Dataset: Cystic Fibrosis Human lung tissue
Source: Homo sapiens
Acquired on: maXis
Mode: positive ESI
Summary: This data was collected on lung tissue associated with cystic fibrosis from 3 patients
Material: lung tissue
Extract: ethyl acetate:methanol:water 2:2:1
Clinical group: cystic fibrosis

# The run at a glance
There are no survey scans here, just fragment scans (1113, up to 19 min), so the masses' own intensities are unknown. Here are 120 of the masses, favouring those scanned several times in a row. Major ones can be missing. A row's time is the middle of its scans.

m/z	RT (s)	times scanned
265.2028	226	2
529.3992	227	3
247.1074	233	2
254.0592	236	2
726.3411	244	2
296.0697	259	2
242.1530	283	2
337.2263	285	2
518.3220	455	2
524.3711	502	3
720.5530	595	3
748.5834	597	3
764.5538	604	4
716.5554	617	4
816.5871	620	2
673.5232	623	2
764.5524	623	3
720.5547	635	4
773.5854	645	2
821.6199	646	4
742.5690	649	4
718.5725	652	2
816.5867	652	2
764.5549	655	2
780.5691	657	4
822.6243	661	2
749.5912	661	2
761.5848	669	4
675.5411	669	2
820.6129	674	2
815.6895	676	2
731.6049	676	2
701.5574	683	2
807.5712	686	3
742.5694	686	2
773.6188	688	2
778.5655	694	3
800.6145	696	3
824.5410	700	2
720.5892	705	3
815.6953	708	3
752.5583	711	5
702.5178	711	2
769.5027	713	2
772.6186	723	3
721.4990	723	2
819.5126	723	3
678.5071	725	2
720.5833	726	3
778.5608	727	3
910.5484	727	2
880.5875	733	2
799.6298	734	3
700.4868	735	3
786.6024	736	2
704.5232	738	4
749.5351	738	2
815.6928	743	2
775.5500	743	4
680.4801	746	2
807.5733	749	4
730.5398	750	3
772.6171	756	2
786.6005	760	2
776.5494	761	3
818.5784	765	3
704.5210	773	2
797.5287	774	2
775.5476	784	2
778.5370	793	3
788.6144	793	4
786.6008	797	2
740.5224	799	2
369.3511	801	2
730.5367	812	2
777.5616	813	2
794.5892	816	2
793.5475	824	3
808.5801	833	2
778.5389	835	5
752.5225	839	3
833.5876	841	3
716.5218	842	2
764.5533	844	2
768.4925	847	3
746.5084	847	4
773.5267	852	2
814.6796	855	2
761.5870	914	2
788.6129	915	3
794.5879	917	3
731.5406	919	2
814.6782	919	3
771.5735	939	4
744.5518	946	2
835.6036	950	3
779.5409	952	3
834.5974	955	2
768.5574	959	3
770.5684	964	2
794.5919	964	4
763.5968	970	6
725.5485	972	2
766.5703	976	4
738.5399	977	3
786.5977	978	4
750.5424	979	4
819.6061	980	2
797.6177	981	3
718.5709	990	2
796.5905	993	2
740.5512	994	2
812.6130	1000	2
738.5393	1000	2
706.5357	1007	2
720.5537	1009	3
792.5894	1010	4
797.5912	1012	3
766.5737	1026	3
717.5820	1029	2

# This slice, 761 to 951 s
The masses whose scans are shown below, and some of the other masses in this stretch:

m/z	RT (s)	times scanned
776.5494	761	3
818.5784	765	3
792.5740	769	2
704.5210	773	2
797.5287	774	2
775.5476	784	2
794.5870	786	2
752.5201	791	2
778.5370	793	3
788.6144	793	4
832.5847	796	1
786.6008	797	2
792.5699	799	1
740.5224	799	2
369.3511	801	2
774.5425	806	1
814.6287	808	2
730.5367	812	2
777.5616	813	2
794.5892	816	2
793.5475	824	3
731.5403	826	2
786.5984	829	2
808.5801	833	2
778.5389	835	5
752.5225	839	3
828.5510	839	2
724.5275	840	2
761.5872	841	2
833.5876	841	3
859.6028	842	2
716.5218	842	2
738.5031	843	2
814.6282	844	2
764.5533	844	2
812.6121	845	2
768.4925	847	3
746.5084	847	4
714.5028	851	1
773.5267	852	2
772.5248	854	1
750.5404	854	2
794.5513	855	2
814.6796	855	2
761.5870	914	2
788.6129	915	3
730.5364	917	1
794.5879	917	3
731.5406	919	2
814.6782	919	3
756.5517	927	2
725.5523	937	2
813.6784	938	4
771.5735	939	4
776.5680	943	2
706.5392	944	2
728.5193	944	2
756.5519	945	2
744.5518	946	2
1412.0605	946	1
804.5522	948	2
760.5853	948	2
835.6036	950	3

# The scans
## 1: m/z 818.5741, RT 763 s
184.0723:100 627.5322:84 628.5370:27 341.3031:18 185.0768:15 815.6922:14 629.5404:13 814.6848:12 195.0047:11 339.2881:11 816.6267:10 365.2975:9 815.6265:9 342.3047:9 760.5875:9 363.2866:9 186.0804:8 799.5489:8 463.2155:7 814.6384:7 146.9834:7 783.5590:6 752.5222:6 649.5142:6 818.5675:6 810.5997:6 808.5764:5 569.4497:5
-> Tentative composition C45H82NNaO8P+. This ion alone may not settle the call.
Peaks: m/z 341.3031 C21H41O3+; m/z 818.5675 precursor

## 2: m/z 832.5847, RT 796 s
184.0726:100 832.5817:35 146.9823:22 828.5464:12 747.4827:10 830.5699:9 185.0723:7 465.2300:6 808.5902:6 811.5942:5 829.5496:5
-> The ion is C46H84NNaO8P+. This ion alone may not settle the call.
Peaks: m/z 808.5902 C46H83NO8P+ (loss of HNa); m/z 832.5817 precursor

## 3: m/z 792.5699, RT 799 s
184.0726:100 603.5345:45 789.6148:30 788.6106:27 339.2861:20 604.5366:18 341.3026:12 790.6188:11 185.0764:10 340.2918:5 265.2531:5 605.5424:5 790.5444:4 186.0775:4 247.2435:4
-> Fragments are those of a phosphatidylglycerol (or its isomer BMP). Mass fits PG 36:2, C42H79O10P, as [M+NH4]+.
Peaks: m/z 247.2435 C18H31+; m/z 265.2531 C18H33O+; m/z 339.2861 C21H39O3+; m/z 341.3026 C21H41O3+; m/z 603.5345 C39H71O4+

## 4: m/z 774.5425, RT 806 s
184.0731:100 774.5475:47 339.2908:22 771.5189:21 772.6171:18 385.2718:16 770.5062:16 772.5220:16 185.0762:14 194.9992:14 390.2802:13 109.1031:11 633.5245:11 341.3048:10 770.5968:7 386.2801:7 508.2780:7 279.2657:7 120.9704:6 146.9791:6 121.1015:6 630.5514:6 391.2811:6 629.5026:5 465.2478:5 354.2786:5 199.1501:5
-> Tentative composition C45H77NO7P+. Class: Glycerophospholipids.
Peaks: m/z 121.1015 C9H13+; m/z 279.2657 C19H35O+; m/z 339.2908 C21H39O3+; m/z 341.3048 C21H41O3+; m/z 386.2801 C21H41NO3P+; m/z 390.2802 C27H36NO+; m/z 508.2780 C27H43NO6P+; m/z 629.5026 C40H70O3P+ (loss of C5H7NO4); m/z 633.5245 C43H69O3+ (loss of C2H8NO4P); m/z 774.5475 precursor

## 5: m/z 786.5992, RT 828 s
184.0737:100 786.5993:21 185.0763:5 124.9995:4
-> phosphatidylcholine; PC 36:2; C44H84NO8P; [M+H]+.

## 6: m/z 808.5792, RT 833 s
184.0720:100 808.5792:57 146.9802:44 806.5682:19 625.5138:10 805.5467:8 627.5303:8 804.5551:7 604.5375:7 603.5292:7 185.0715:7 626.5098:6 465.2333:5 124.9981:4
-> Elutes with scan 5, and the two masses fit one molecule, C44H84NO8P, as [M+H]+ there and [M+Na]+ here. The ion is then C44H84NNaO8P+.

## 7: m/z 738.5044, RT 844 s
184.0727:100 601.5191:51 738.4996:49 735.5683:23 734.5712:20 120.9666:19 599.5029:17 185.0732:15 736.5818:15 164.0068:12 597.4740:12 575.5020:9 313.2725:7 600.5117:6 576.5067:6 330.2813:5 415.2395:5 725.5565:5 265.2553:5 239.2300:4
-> The ion is C39H74NNaO8P+. This ion alone may not settle the call.
Peaks: m/z 164.0068 C2H8NNaO4P+; m/z 313.2725 C19H37O3+; m/z 330.2813 C22H36NO+; m/z 599.5029 C37H68NaO4+ (loss of C2H6NO4P); m/z 601.5191 C37H70NaO4+ (loss of C2H4NO4P); m/z 738.4996 precursor

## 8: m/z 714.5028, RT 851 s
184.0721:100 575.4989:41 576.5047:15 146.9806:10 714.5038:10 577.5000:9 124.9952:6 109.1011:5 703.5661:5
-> The ion is C37H74NNaO8P+. This ion alone may not settle the call.
Peaks: m/z 109.1011 C8H13+; m/z 575.4989 C35H68NaO4+ (loss of C2H6NO4P); m/z 714.5038 precursor

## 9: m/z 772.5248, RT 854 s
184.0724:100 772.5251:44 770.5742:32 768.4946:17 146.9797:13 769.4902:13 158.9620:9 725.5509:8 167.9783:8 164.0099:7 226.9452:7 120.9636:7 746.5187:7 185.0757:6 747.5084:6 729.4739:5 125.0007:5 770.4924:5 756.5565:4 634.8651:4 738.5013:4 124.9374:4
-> The ion is C43H76NNaO7P+. This ion alone may not settle the call.

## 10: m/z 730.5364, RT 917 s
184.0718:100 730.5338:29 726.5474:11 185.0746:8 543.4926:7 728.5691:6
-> phosphatidylcholine; PC 32:2; C40H76NO8P; [M+H]+.

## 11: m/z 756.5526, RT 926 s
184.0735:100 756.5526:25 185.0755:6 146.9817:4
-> Likely formula C42H78NO8P ([M+H]+, ion C42H79NO8P+).

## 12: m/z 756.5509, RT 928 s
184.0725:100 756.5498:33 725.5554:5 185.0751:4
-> phosphatidylcholine; PC 34:3; C42H78NO8P; [M+H]+.

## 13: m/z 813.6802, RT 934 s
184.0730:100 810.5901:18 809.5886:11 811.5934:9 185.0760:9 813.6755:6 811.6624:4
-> Likely formula C47H93N2O6P ([M+H]+, ion C47H94N2O6P+).

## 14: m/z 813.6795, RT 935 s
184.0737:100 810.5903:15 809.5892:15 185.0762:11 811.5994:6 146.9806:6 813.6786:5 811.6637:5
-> Likely formula C47H93N2O6P ([M+H]+, ion C47H94N2O6P+). Class: Sphingolipids.

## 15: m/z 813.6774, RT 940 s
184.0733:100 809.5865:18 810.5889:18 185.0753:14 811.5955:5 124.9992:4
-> Likely formula C47H93N2O6P ([M+H]+, ion C47H94N2O6P+).

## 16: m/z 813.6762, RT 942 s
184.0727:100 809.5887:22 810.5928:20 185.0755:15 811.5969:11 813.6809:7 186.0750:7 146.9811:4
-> Likely formula C47H93N2O6P ([M+H]+, ion C47H94N2O6P+).

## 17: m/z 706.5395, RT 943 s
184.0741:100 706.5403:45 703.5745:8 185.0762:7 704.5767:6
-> Fragments are those of a phosphatidylcholine. Mass fits PC 30:0, C38H76NO8P, as [M+H]+. Sum composition; the individual chains are not resolved.

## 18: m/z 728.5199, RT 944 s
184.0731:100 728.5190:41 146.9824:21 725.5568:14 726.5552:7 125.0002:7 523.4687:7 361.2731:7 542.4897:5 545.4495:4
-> The ion is C38H76NNaO8P+. This ion alone may not settle the call.

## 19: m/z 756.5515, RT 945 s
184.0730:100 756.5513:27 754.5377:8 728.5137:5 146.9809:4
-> Likely formula C42H78NO8P ([M+H]+, ion C42H79NO8P+).

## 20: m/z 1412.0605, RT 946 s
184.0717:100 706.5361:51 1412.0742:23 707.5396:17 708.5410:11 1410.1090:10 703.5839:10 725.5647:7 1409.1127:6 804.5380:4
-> Appears at about the same time as scan 17, and together they fit one molecule, C38H76NO8P, as [M+H]+ there and [2M+H]+ here. [2M+H]+ of PC 30:0, C38H76NO8P. This ion alone may not settle the call.

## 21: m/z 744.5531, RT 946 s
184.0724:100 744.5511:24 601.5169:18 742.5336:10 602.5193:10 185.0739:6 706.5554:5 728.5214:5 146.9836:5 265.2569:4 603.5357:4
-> Likely formula C41H78NO8P ([M+H]+, ion C41H79NO8P+).
Peaks: m/z 601.5169 C39H69O4+; m/z 603.5357 C39H71O4+ (loss of C2H8NO4P); m/z 728.5214 C40H75NO8P+ (loss of CH4); m/z 744.5511 precursor

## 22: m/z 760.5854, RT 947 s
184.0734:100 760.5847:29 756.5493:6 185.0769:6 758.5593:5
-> Level 3: PC 34:1 | C42H82NO8P | [M+H]+.

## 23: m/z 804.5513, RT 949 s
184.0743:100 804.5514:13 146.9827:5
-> [M+H]+ of PC 38:7, C46H78NO8P.

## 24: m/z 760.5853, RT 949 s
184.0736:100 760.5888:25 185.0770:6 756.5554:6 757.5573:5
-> Fragments are those of a phosphatidylcholine. Mass fits PC 34:1, C42H82NO8P, as [M+H]+.

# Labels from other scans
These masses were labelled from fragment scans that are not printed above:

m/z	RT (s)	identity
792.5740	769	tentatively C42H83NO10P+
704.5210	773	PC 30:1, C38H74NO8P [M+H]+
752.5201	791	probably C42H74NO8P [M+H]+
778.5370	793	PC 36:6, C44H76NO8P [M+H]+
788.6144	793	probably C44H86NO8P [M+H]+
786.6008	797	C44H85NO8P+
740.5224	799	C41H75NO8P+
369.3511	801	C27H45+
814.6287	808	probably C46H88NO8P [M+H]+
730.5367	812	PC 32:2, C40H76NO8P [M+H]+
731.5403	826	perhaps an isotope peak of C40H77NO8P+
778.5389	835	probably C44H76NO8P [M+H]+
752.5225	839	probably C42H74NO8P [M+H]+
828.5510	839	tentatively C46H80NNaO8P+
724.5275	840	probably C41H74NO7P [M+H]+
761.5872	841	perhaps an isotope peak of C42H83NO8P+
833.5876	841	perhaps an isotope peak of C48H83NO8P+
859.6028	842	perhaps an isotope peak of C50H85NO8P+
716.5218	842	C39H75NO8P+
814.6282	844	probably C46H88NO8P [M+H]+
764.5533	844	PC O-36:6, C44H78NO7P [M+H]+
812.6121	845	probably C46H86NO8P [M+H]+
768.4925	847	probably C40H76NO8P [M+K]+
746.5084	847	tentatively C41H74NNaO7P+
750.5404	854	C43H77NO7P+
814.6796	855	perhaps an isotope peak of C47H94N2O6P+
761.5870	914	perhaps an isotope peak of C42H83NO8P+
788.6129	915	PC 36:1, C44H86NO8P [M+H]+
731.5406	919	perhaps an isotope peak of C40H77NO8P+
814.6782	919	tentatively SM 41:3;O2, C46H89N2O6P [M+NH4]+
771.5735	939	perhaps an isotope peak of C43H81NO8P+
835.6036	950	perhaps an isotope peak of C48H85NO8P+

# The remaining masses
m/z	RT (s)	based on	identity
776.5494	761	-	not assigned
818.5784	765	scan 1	tentatively C45H82NNaO8P+
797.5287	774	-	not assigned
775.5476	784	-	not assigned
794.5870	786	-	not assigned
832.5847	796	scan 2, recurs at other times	probably C46H84NNaO8P+ (perhaps background, or a peak's tail)
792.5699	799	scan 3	PG 36:2 or its isomer BMP, C42H79O10P [M+NH4]+
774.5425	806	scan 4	tentatively C45H77NO7P+
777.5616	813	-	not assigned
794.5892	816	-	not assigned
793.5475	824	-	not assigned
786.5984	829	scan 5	PC 36:2, C44H84NO8P [M+H]+
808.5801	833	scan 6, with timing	probably [M+Na]+ of the molecule that gives 786.5984 (PC 36:2)
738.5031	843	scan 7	probably C39H74NNaO8P+
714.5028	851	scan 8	probably C37H74NNaO8P+
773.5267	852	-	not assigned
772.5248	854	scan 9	probably C43H76NNaO7P+
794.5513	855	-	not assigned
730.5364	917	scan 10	PC 32:2, C40H76NO8P [M+H]+
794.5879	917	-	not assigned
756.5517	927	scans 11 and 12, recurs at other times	PC 34:3, C42H78NO8P [M+H]+ (perhaps background, or a peak's tail)
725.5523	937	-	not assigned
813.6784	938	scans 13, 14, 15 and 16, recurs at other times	probably C47H93N2O6P [M+H]+ (perhaps background, or a peak's tail)
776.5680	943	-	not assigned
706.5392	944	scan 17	PC 30:0, C38H76NO8P [M+H]+
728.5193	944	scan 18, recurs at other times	probably C38H76NNaO8P+ (perhaps background, or a peak's tail)
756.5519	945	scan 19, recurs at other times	probably C42H78NO8P [M+H]+ (perhaps background, or a peak's tail)
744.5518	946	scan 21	probably C41H78NO8P [M+H]+
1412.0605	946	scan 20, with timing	probably [2M+H]+ of the molecule that gives 706.5392 (PC 30:0)
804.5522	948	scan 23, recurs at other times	PC 38:7, C46H78NO8P [M+H]+ (perhaps background, or a peak's tail)
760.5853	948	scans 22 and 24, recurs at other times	PC 34:1, C42H82NO8P [M+H]+ (perhaps background, or a peak's tail)

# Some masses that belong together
- At 829 s, 2 masses probably come from one molecule, PC 36:2 (C44H84NO8P): 786.5984 [M+H]+ and 808.5801 [M+Na]+.
- At 944 s, 2 masses probably come from one molecule, PC 30:0 (C38H76NO8P): 706.5392 [M+H]+ and 1412.0605 [2M+H]+.